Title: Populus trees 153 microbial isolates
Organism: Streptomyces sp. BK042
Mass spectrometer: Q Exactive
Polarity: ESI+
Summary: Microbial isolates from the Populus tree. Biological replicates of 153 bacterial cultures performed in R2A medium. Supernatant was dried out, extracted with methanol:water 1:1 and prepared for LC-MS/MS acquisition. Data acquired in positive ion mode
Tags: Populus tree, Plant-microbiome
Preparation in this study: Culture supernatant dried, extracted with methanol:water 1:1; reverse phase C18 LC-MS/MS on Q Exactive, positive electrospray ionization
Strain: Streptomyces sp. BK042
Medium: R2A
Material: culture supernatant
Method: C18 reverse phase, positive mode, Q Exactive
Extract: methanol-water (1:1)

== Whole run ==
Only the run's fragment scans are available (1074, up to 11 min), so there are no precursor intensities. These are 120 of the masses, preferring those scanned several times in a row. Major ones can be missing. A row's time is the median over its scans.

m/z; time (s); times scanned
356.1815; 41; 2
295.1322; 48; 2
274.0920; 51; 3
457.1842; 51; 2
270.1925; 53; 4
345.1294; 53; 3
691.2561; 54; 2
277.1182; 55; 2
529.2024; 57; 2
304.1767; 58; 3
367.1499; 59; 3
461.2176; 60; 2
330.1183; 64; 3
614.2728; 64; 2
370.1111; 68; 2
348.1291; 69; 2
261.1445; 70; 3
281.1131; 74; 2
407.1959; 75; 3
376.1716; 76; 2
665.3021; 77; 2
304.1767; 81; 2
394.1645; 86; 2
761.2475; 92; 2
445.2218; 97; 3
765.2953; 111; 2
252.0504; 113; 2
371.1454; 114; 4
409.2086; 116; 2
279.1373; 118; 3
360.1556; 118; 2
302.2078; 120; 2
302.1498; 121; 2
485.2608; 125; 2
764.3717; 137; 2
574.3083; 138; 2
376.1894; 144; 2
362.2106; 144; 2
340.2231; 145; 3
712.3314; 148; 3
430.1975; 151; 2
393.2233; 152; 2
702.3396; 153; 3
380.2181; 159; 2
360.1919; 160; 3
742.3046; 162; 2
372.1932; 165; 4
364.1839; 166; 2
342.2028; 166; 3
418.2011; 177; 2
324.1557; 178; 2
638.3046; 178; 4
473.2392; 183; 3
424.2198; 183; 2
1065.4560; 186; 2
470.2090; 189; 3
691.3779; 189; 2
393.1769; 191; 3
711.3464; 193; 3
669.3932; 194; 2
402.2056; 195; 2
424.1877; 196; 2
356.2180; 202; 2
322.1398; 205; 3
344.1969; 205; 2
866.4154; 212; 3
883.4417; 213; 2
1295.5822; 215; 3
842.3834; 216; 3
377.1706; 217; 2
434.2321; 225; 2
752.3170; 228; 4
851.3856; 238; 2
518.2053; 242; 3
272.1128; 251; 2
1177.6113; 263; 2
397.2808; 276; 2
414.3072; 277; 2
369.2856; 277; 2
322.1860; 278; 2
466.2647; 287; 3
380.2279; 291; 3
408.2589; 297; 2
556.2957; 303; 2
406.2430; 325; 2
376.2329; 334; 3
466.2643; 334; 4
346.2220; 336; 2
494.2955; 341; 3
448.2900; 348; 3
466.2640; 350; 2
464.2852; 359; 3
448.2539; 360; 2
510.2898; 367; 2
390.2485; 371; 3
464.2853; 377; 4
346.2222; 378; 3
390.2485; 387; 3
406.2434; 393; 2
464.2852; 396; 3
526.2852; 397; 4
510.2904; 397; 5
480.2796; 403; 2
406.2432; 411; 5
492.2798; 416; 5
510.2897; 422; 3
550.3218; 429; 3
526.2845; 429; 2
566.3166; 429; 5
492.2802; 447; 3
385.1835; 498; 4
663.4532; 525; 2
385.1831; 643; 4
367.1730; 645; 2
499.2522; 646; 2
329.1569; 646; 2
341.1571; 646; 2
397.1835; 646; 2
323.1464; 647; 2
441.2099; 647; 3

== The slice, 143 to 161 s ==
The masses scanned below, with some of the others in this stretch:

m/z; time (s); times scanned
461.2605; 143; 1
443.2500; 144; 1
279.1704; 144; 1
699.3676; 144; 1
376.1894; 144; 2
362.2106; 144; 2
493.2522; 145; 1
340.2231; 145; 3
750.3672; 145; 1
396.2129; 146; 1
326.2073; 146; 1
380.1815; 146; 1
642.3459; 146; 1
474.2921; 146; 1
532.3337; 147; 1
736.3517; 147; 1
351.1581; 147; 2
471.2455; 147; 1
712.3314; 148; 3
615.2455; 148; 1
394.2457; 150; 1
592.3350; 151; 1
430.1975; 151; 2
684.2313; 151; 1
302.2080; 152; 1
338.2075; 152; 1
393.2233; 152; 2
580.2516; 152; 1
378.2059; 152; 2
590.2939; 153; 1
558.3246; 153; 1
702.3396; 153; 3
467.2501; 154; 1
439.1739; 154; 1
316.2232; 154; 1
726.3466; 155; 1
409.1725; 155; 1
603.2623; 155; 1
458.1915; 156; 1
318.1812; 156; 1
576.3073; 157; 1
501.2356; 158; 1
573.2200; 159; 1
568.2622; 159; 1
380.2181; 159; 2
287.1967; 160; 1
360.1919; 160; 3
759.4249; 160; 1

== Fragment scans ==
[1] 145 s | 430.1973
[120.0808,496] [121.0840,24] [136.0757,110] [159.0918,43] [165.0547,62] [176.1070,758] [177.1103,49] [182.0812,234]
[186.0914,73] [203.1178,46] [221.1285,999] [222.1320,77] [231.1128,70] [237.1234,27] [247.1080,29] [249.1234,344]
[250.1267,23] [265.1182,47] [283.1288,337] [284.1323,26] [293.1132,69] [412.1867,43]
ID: Likely formula C22H27N3O6 ([M+H]+, ion C22H28N3O6+). Confidence 0.95. Class: Carboxylic acids and derivatives.
Structure candidates for C22H27N3O6 [M+H]+, most likely first: Phe-Thr-Tyr, CC(O)C(NC(=O)C(N)Cc1ccccc1)C(=O)NC(Cc1ccc(O)cc1)C(=O)O 0.49 | something else 0.51
Peaks: m/z 412.1867 C22H26N3O5+ (loss of H2O) | m/z 293.1132 C14H17N2O5+ | m/z 283.1288 C13H19N2O5+ | m/z 265.1182 C13H17N2O4+ | m/z 249.1234 C13H17N2O3+ | m/z 231.1128 C13H15N2O2+ | m/z 221.1285 C12H17N2O2+ | m/z 203.1178 C12H15N2O+ | m/z 186.0914 C12H12NO+ | m/z 182.0812 C9H12NO3+ | m/z 176.1070 C11H14NO+ | m/z 165.0547 C9H9O3+ | m/z 159.0918 C10H11N2+ | m/z 136.0757 C8H10NO+ | m/z 120.0808 C8H10N+

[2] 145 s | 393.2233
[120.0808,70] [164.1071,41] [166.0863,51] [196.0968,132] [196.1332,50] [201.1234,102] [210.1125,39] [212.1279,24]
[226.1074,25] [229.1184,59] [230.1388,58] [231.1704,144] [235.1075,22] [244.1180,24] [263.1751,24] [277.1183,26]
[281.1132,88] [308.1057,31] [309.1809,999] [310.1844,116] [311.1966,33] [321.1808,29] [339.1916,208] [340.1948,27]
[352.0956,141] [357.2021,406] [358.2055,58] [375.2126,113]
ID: Tentative composition C17H33N2O8+. Confidence 0.67.
Peaks: m/z 375.2126 C17H31N2O7+ (loss of H2O) | m/z 357.2021 C17H29N2O6+ (loss of 2 H2O) | m/z 339.1916 C17H27N2O5+ (loss of 3 H2O) | m/z 309.1809 C16H25N2O4+ | m/z 231.1704 C11H23N2O3+ | m/z 230.1388 C11H20NO4+ | m/z 229.1184 C10H17N2O4+ | m/z 201.1234 C9H17N2O3+ | m/z 196.1332 C11H18NO2+ | m/z 196.0968 C10H14NO3+ | m/z 166.0863 C9H12NO2+ | m/z 164.1071 C10H14NO+ | m/z 120.0808 C8H10N+

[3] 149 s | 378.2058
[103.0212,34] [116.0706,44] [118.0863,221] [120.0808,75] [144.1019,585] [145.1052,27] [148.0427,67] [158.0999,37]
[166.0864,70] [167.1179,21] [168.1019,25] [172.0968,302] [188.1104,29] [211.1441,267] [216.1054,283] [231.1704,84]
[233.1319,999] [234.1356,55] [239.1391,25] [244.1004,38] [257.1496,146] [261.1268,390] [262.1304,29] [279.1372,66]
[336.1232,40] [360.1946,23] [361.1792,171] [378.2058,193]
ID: Likely formula C16H31N3O5S ([M+H]+, ion C16H32N3O5S+). Confidence 0.97. Class: Carboxylic acids and derivatives.
Peaks: m/z 378.2058 C16H32N3O5S+ (precursor) | m/z 361.1792 C16H29N2O5S+ (loss of NH3) | m/z 279.1372 C11H23N2O4S+ (loss of C5H9NO) | m/z 261.1268 C11H21N2O3S+ | m/z 257.1496 C12H21N2O4+ | m/z 233.1319 C10H21N2O2S+ | m/z 231.1704 C11H23N2O3+ | m/z 216.1054 C10H18NO2S+ | m/z 211.1441 C11H19N2O2+ | m/z 172.0968 C8H14NO3+ | m/z 166.0864 C9H12NO2+ | m/z 148.0427 C5H10NO2S+ | m/z 144.1019 C7H14NO2+ | m/z 120.0808 C8H10N+ | m/z 118.0863 C5H12NO2+ | m/z 116.0706 C5H10NO2+

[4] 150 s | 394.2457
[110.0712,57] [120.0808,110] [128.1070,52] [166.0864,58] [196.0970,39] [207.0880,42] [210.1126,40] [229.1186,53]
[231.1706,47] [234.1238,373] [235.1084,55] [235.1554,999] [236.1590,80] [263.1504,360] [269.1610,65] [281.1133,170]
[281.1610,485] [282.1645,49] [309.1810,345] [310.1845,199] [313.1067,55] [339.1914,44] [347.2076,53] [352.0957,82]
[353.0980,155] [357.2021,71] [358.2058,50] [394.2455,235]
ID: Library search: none. Candidate ion formulas, none certain: C19H32N5O4+ 0.51. The first would be C19H31N5O4 as [M+H]+. If C19H32N5O4+: fragments: 347.2076 C18H27N4O3+, 309.1810 C16H25N2O4+, 281.1610 C13H21N4O3+, 269.1610 C12H21N4O3+, 263.1504 C13H19N4O2+, 235.1554 C12H19N4O+, 235.1084 C12H15N2O3+, 234.1238 C12H16N3O2+, 231.1706 C11H23N2O3+, 229.1186 C10H17N2O4+, 210.1126 C11H16NO3+, 207.0880 C9H11N4O2+, 166.0864 C9H12NO2+, 128.1070 C7H14NO+, 120.0808 C8H10N+, 110.0712 C5H8N3+.

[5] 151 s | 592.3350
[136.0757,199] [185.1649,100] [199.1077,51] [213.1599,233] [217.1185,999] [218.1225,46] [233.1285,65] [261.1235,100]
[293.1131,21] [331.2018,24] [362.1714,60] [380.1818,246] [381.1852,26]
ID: Tentative composition C29H46N5O8+. Confidence 0.81.
Structure candidates for C29H45N5O8 [M+H]+, most likely first: CC(C)CC(NC(=O)C(N)C(C)C)C(=O)NC(Cc1ccc(O)cc1)C(=O)N1CCCC1C(=O)NC(C(=O)O)C(C)O (in silico) 0.14 | CC(C)CC(NC(=O)C(N)Cc1ccc(O)cc1)C(=O)NC(C(=O)N1CCCC1C(=O)NC(C(=O)O)C(C)O)C(C)C (in silico) 0.04 | something else 0.82
Peaks: m/z 380.1818 C18H26N3O6+ | m/z 362.1714 C18H24N3O5+ | m/z 261.1235 C14H17N2O3+ | m/z 233.1285 C13H17N2O2+ | m/z 217.1185 C9H17N2O4+ | m/z 213.1599 C11H21N2O2+ | m/z 199.1077 C9H15N2O3+ | m/z 185.1649 C10H21N2O+ | m/z 136.0757 C8H10NO+

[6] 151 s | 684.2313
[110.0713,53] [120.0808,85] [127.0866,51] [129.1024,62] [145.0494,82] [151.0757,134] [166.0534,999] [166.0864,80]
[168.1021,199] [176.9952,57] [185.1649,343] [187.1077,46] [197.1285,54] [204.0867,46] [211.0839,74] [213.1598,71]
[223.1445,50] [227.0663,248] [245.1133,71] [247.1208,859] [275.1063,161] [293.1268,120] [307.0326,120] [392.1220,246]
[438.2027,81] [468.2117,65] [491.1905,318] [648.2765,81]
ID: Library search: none. Formula: undetermined. Fragments with one fitting formula: 151.0757 C9H11O2+, 129.1024 C6H13N2O+, 127.0866 C6H11N2O+, 120.0808 C8H10N+, 110.0713 C5H8N3+.

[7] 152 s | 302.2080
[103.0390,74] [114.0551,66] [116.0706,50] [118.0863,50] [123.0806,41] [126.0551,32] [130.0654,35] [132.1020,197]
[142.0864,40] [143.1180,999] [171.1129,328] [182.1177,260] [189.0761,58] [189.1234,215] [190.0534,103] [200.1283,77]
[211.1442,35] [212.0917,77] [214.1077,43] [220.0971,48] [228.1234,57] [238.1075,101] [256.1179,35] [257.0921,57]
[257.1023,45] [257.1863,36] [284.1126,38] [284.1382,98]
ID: Likely formula C14H27N3O4 ([M+H]+, ion C14H28N3O4+). Confidence 0.78.
Structure candidates for C14H27N3O4 [M+H]+, most likely first: Gly-Leu-Leu, CC(C)CC(NC(=O)C(CC(C)C)NC(=O)CN)C(=O)O 0.09 | Gly-Ile-Leu, CCC(C)C(NC(=O)CN)C(=O)NC(CC(C)C)C(=O)O 0.09 | Gly-Ile-Ile, CCC(C)C(NC(=O)C(NC(=O)CN)C(C)CC)C(=O)O 0.08 | Gly-Leu-Ile, CCC(C)C(NC(=O)C(CC(C)C)NC(=O)CN)C(=O)O 0.07 | Ala-Val-Leu, CC(C)CC(NC(=O)C(NC(=O)C(C)N)C(C)C)C(=O)O 0.04 | something else 0.63
Peaks: m/z 228.1234 C11H18NO4+ (loss of C3H10N2) | m/z 214.1077 C10H16NO4+ (loss of C4H12N2) | m/z 200.1283 C10H18NO3+ | m/z 189.1234 C8H17N2O3+ | m/z 182.1177 C10H16NO2+ | m/z 171.1129 C8H15N2O2+ | m/z 143.1180 C7H15N2O+ | m/z 142.0864 C7H12NO2+ | m/z 132.1020 C6H14NO2+ | m/z 123.0806 C8H11O+ | m/z 118.0863 C5H12NO2+ | m/z 116.0706 C5H10NO2+ | m/z 114.0551 C5H8NO2+ | m/z 103.0390 C4H7O3+

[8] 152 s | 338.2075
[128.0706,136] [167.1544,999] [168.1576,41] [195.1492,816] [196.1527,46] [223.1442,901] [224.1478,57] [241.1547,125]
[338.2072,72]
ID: Likely formula C17H27N3O4 ([M+H]+, ion C17H28N3O4+). Confidence 0.89. Class: Carboxylic acids and derivatives.
Peaks: m/z 338.2072 C17H28N3O4+ (precursor) | m/z 241.1547 C12H21N2O3+ (loss of C5H7NO) | m/z 223.1442 C12H19N2O2+ | m/z 195.1492 C11H19N2O+ | m/z 167.1544 C10H19N2+ | m/z 128.0706 C6H10NO2+

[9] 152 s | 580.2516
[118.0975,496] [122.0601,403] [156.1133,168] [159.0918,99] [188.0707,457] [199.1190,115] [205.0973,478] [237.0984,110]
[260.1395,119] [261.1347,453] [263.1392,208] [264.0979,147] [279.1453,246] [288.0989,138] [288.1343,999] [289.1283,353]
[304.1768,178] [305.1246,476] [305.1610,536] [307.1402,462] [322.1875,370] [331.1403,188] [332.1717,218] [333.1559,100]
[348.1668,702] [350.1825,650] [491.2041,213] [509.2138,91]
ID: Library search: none. Formula: undetermined. Fragments with one fitting formula: 159.0918 C10H11N2+, 156.1133 C7H14N3O+, 122.0601 C7H8NO+, 118.0975 C4H12N3O+.

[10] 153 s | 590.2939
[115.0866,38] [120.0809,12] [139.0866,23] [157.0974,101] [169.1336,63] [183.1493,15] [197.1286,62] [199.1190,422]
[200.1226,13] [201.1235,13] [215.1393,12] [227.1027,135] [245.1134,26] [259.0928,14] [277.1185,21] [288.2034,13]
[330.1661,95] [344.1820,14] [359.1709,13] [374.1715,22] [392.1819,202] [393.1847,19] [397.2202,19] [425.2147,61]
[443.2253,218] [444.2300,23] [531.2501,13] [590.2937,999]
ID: Likely formula C27H39N7O8 ([M+H]+, ion C27H40N7O8+). Confidence 0.99. Class: Polypeptides.
Structure candidates for C27H39N7O8 [M+H]+, most likely first: CC(=O)NC(CCCNC(=N)N)C(=O)N1CCCC1C(=O)NC(CCC(=O)O)C(=O)NC(Cc1ccccc1)C(=O)O (in silico) 0.10 | something else 0.90
Peaks: m/z 590.2937 C27H40N7O8+ (precursor) | m/z 443.2253 C18H31N6O7+ | m/z 425.2147 C18H29N6O6+ | m/z 397.2202 C17H29N6O5+ | m/z 392.1819 C19H26N3O6+ | m/z 374.1715 C19H24N3O5+ | m/z 330.1661 C14H24N3O6+ | m/z 277.1185 C14H17N2O4+ | m/z 245.1134 C10H17N2O5+ | m/z 227.1027 C10H15N2O4+ | m/z 199.1190 C8H15N4O2+ | m/z 197.1286 C10H17N2O2+ | m/z 169.1336 C9H17N2O+ | m/z 157.0974 C7H13N2O2+ | m/z 139.0866 C7H11N2O+ | m/z 115.0866 C5H11N2O+

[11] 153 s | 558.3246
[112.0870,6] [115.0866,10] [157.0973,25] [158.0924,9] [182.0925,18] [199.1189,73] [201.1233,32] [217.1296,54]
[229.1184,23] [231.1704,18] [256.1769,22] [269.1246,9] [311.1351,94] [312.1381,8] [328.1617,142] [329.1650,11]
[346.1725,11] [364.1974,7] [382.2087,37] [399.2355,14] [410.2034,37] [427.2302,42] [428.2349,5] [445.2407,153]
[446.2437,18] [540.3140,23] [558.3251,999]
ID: Likely formula C24H43N7O8 ([M+H]+, ion C24H44N7O8+). Confidence 0.99.
Peaks: m/z 558.3251 C24H44N7O8+ (precursor) | m/z 540.3140 C24H42N7O7+ (loss of H2O) | m/z 445.2407 C18H33N6O7+ | m/z 427.2302 C18H31N6O6+ | m/z 410.2034 C18H28N5O6+ | m/z 399.2355 C17H31N6O5+ | m/z 382.2087 C17H28N5O5+ | m/z 346.1725 C13H24N5O6+ | m/z 328.1617 C13H22N5O5+ | m/z 311.1351 C13H19N4O5+ | m/z 269.1246 C11H17N4O4+ | m/z 256.1769 C11H22N5O2+ | m/z 231.1704 C11H23N2O3+ | m/z 229.1184 C10H17N2O4+ | m/z 217.1296 C8H17N4O3+ | m/z 201.1233 C9H17N2O3+ | m/z 199.1189 C8H15N4O2+ | m/z 182.0925 C8H12N3O2+ | m/z 158.0924 C6H12N3O2+ | m/z 157.0973 C7H13N2O2+ | m/z 115.0866 C5H11N2O+ | m/z 112.0870 C5H10N3+

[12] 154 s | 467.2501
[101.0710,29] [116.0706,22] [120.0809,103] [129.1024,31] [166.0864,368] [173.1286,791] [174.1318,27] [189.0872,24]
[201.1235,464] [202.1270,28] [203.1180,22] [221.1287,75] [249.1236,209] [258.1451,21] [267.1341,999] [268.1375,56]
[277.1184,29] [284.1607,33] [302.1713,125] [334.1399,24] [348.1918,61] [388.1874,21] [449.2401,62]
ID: Likely formula C22H34N4O7 ([M+H]+, ion C22H35N4O7+). Confidence 1.00. Class: Polypeptides.
Peaks: m/z 449.2401 C22H33N4O6+ (loss of H2O) | m/z 348.1918 C18H26N3O4+ | m/z 302.1713 C13H24N3O5+ | m/z 267.1341 C13H19N2O4+ | m/z 249.1236 C13H17N2O3+ | m/z 221.1287 C12H17N2O2+ | m/z 201.1235 C9H17N2O3+ | m/z 173.1286 C8H17N2O2+ | m/z 166.0864 C9H12NO2+ | m/z 120.0809 C8H10N+

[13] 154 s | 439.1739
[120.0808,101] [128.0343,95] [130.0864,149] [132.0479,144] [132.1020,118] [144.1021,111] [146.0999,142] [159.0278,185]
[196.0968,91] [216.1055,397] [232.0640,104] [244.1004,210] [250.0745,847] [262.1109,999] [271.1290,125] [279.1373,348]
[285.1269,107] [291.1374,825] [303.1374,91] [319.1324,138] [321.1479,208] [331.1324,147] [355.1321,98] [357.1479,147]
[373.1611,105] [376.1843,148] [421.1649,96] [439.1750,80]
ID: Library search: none. Candidate ion formulas, none certain: C17H31N2O9S+ 0.12. Fragments with one fitting formula: 144.1021 C7H14NO2+, 132.1020 C6H14NO2+, 130.0864 C6H12NO2+, 128.0343 C5H6NO3+, 120.0808 C8H10N+.

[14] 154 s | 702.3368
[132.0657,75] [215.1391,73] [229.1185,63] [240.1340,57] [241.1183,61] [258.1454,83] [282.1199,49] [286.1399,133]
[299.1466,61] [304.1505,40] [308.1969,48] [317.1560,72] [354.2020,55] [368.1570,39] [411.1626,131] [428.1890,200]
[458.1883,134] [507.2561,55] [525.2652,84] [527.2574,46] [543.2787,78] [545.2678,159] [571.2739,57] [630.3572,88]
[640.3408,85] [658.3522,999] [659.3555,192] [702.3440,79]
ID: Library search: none. Candidate ion formulas, none certain: C40H52N3O4S2+ 0.10. Fragments with one fitting formula: 132.0657 C5H10NO3+.

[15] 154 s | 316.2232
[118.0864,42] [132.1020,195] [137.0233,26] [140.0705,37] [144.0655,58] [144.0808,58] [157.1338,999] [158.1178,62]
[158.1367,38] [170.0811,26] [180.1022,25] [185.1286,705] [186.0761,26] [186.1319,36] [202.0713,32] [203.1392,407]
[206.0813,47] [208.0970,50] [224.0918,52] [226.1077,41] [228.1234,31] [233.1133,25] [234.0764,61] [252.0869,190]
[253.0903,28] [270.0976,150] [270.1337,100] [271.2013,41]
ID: Likely formula C15H29N3O4 ([M+H]+, ion C15H30N3O4+). Confidence 0.94.
Structure candidates for C15H29N3O4 [M+H]+, most likely first: Leu-Ala-Leu, CC(C)CC(N)C(=O)NC(C)C(=O)NC(CC(C)C)C(=O)O 0.06 | Ala-Ile-Ile, CCC(C)C(NC(=O)C(NC(=O)C(C)N)C(C)CC)C(=O)O 0.03 | Ala-Leu-Ile, CCC(C)C(NC(=O)C(CC(C)C)NC(=O)C(C)N)C(=O)O 0.03 | something else 0.88
Peaks: m/z 271.2013 C14H27N2O3+ (loss of CH3NO) | m/z 203.1392 C9H19N2O3+ | m/z 185.1286 C9H17N2O2+ | m/z 158.1178 C8H16NO2+ | m/z 157.1338 C8H17N2O+ | m/z 144.0808 C10H10N+ | m/z 144.0655 C6H10NO3+ | m/z 132.1020 C6H14NO2+ | m/z 118.0864 C5H12NO2+

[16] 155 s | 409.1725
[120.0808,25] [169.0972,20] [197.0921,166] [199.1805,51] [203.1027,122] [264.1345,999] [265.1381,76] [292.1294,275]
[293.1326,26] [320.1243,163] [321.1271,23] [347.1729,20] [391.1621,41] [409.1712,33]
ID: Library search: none. Candidate ion formulas, none certain: C18H25N4O7+ 0.33.

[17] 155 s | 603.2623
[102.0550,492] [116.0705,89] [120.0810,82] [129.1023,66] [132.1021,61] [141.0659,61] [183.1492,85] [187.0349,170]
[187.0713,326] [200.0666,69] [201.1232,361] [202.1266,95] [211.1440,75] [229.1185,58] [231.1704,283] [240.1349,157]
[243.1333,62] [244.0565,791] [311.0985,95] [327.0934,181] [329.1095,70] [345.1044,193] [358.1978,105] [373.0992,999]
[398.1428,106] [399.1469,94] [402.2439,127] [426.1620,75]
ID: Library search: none. Formula: undetermined. Fragments with one fitting formula: 141.0659 C6H9N2O2+, 132.1021 C6H14NO2+, 129.1023 C6H13N2O+, 120.0810 C8H10N+, 116.0705 C5H10NO2+, 102.0550 C4H8NO2+.

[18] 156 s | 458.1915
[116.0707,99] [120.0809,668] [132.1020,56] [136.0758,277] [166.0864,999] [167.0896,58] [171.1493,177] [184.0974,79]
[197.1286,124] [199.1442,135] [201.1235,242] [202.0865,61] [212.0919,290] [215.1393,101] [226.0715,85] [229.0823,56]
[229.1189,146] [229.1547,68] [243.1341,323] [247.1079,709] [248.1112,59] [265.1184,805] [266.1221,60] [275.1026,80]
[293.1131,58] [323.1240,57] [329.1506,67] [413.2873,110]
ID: Tentatively Glu-Tyr-Phe, NC(CCC(=O)O)C(=O)NC(Cc1ccc(O)cc1)C(=O)NC(Cc1ccccc1)C(=O)O or a related isomer (C23H27N3O7, [M+H]+). Confidence 0.52. Class: Polypeptides.
Structure candidates for C23H27N3O7 [M+H]+, most likely first: Glu-Tyr-Phe, NC(CCC(=O)O)C(=O)NC(Cc1ccc(O)cc1)C(=O)NC(Cc1ccccc1)C(=O)O 0.37 | something else 0.63
Peaks: m/z 329.1506 C18H21N2O4+ | m/z 323.1240 C15H19N2O6+ | m/z 293.1131 C14H17N2O5+ | m/z 275.1026 C14H15N2O4+ | m/z 265.1184 C13H17N2O4+ | m/z 247.1079 C13H15N2O3+ | m/z 243.1341 C11H19N2O4+ | m/z 229.1547 C11H21N2O3+ | m/z 229.1189 C10H17N2O4+ | m/z 229.0823 C9H13N2O5+ | m/z 226.0715 C10H12NO5+ | m/z 215.1393 C10H19N2O3+ | m/z 212.0919 C10H14NO4+ | m/z 202.0865 C12H12NO2+ | m/z 201.1235 C9H17N2O3+ | m/z 199.1442 C10H19N2O2+ | m/z 197.1286 C10H17N2O2+ | m/z 184.0974 C9H14NO3+ | m/z 171.1493 C9H19N2O+ | m/z 166.0864 C9H12NO2+ | m/z 136.0758 C8H10NO+ | m/z 132.1020 C6H14NO2+ | m/z 120.0809 C8H10N+ | m/z 116.0707 C5H10NO2+

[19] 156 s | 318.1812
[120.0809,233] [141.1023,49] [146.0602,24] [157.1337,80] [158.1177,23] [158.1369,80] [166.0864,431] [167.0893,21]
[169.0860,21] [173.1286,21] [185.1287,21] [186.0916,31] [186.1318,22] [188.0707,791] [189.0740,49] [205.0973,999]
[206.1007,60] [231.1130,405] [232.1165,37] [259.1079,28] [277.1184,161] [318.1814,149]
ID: [M+H]+ of C17H23N3O3; probably H-ile-trp-oh, CCC(C)C(N)C(=O)NC(Cc1c[nH]c2ccccc12)C(=O)O or a near isomer. Confidence 0.78. Class: Carboxylic acids and derivatives.
Peaks: m/z 318.1814 C17H24N3O3+ (precursor) | m/z 231.1130 C13H15N2O2+ (loss of C4H9NO) | m/z 205.0973 C11H13N2O2+ | m/z 188.0707 C11H10NO2+ | m/z 166.0864 C9H12NO2+ | m/z 157.1337 C8H17N2O+ | m/z 141.1023 C7H13N2O+ | m/z 120.0809 C8H10N+

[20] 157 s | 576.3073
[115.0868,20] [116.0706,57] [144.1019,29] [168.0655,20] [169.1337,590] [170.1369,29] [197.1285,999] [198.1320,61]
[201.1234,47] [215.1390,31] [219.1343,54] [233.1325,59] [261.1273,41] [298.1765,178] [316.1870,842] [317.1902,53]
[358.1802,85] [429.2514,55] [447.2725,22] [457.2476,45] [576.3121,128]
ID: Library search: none. Candidate ion formulas, none certain: C33H42N3O6+ 0.26. Fragments with one fitting formula: 169.1337 C9H17N2O+, 116.0706 C5H10NO2+.

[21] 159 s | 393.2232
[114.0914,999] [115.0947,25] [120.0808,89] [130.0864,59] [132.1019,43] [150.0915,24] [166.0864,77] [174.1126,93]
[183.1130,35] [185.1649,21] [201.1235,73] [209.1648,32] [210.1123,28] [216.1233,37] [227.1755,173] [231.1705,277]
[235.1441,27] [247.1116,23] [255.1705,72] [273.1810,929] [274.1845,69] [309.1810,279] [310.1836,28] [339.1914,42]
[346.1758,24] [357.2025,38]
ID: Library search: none. Candidate ion formulas, none certain: C17H33N2O8+ 0.65. If C17H33N2O8+: peaks explained: 339.1914 C17H27N2O5+, 309.1810 C16H25N2O4+, 273.1810 C13H25N2O4+, 255.1705 C13H23N2O3+, 231.1705 C11H23N2O3+, 227.1755 C12H23N2O2+, 201.1235 C9H17N2O3+, 174.1126 C8H16NO3+, 166.0864 C9H12NO2+, 132.1019 C6H14NO2+, 130.0864 C6H12NO2+, 120.0808 C8H10N+, 114.0914 C6H12NO+. Neutral losses: C6H10O5 to 231.1705.

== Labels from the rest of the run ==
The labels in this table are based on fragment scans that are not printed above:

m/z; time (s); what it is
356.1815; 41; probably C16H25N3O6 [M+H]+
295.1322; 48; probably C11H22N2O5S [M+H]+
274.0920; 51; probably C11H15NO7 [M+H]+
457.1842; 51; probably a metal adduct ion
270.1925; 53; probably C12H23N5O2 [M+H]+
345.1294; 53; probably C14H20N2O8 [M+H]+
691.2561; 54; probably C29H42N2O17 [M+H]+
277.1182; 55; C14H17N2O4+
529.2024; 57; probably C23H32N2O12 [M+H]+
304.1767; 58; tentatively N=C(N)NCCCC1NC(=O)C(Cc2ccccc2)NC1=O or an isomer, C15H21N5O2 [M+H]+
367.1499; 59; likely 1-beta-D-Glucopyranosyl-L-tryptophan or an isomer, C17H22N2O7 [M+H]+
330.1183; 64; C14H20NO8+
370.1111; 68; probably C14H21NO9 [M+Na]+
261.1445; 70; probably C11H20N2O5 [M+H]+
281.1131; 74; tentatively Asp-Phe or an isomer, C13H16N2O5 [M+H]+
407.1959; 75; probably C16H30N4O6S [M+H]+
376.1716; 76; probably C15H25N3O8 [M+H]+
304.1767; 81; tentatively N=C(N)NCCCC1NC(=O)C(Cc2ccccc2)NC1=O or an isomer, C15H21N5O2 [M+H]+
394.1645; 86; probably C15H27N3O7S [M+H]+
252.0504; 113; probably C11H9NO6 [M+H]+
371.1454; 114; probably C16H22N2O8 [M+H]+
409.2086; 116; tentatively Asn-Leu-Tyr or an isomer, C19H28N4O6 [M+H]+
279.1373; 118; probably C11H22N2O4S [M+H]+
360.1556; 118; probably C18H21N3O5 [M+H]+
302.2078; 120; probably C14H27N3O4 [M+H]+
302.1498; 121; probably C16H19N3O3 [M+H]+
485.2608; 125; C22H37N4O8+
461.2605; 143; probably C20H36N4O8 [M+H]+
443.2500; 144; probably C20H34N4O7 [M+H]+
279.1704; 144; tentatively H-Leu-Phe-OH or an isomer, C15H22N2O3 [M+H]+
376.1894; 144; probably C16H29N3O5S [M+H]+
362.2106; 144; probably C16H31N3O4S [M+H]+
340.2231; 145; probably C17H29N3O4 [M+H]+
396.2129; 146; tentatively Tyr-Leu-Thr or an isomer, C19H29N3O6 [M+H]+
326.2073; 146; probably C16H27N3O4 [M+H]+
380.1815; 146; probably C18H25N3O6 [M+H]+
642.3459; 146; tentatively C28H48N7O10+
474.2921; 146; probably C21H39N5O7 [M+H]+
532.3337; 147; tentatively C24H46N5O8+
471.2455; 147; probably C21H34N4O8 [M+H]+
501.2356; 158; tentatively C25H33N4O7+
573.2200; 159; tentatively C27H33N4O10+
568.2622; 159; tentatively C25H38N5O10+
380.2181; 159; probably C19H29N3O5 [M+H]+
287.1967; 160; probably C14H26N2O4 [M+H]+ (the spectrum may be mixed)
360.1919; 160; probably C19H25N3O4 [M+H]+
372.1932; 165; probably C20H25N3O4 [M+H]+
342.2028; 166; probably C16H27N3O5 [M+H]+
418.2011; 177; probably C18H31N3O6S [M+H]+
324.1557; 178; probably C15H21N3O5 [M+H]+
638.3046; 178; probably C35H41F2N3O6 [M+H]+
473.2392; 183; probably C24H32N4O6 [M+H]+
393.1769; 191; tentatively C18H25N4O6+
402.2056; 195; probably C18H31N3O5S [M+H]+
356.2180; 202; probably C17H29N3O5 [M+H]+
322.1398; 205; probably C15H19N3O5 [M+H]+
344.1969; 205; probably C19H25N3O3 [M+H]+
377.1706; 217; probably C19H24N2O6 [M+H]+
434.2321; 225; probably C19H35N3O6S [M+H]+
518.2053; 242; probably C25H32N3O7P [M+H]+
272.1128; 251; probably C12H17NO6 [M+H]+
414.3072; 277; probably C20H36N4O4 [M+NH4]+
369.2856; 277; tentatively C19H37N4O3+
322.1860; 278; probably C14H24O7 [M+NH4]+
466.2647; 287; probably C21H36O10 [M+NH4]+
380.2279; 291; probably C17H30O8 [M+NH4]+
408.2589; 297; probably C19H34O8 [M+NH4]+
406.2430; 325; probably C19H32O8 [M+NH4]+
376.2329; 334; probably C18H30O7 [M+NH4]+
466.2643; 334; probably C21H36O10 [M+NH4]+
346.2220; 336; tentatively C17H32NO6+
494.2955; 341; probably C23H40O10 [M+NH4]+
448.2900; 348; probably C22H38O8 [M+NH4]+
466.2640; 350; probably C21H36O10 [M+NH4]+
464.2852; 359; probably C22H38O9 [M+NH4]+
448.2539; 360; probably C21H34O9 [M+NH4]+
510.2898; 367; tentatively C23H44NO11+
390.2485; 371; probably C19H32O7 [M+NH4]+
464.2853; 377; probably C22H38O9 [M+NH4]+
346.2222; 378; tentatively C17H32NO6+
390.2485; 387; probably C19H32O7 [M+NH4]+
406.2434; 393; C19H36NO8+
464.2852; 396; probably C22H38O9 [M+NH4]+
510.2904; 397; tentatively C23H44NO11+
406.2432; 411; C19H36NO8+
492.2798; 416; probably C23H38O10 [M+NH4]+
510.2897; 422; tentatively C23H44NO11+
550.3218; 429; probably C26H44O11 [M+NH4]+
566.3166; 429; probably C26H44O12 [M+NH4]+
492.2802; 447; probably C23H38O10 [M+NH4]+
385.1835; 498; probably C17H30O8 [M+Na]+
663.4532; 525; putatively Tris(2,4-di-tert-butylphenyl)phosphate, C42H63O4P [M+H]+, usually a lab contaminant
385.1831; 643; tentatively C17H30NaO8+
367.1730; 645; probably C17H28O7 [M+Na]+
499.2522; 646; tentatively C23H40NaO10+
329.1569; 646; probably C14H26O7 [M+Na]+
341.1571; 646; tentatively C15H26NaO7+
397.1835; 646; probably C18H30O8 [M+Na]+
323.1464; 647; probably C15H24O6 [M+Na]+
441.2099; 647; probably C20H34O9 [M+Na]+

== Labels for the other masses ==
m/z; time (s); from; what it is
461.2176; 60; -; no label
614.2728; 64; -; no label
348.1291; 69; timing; probably [M+H]+ of the molecule that gives 370.1111 (C14H21NO9)
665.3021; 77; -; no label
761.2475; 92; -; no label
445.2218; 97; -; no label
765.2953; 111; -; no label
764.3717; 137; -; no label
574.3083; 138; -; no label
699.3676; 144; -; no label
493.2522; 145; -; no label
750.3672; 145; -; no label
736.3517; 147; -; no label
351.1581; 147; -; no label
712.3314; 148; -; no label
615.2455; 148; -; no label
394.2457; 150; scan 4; no label
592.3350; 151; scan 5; tentatively C29H46N5O8+
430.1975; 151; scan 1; probably C22H27N3O6 [M+H]+
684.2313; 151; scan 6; no label
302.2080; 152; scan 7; probably C14H27N3O4 [M+H]+
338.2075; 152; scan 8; probably C17H27N3O4 [M+H]+
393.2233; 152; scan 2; tentatively C17H33N2O8+
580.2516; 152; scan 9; no label
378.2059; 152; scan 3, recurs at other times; probably C16H31N3O5S [M+H]+ (perhaps background, or a peak's tail)
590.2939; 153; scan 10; probably C27H39N7O8 [M+H]+
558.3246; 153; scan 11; probably C24H43N7O8 [M+H]+
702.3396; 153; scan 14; no label
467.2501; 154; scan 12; probably C22H34N4O7 [M+H]+
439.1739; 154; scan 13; no label
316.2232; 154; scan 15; probably C15H29N3O4 [M+H]+
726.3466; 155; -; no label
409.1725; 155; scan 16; no label
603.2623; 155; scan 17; no label
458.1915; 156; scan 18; tentatively Glu-Tyr-Phe or an isomer, C23H27N3O7 [M+H]+
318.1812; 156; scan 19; likely H-ile-trp-oh or an isomer, C17H23N3O3 [M+H]+
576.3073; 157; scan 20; no label
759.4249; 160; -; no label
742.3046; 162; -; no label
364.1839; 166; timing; probably [M+Na]+ of the molecule that gives 342.2028 (C16H27N3O5)
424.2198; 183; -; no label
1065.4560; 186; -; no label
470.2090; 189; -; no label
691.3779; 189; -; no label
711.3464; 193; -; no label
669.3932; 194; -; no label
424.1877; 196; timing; probably [M+Na]+ of the molecule that gives 402.2056 (C18H31N3O5S)
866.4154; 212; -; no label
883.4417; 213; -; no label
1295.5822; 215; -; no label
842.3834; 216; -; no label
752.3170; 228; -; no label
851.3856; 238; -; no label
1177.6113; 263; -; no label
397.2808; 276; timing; probably [M+H]+ of the molecule that gives 414.3072 (C20H36N4O4)
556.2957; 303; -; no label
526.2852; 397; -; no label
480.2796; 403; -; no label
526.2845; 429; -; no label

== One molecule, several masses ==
- At 68 s, 2 masses probably come from one molecule, C14H21NO9: 370.1111 [M+Na]+ and 348.1291 [M+H]+.
- At 166 s, 2 masses probably come from one molecule, C16H27N3O5: 342.2028 [M+H]+ and 364.1839 [M+Na]+.
- At 195 s, 2 masses probably come from one molecule, C18H31N3O5S: 402.2056 [M+H]+ and 424.1877 [M+Na]+.
- At 277 s, 2 masses probably come from one molecule, C20H36N4O4: 414.3072 [M+NH4]+ and 397.2808 [M+H]+.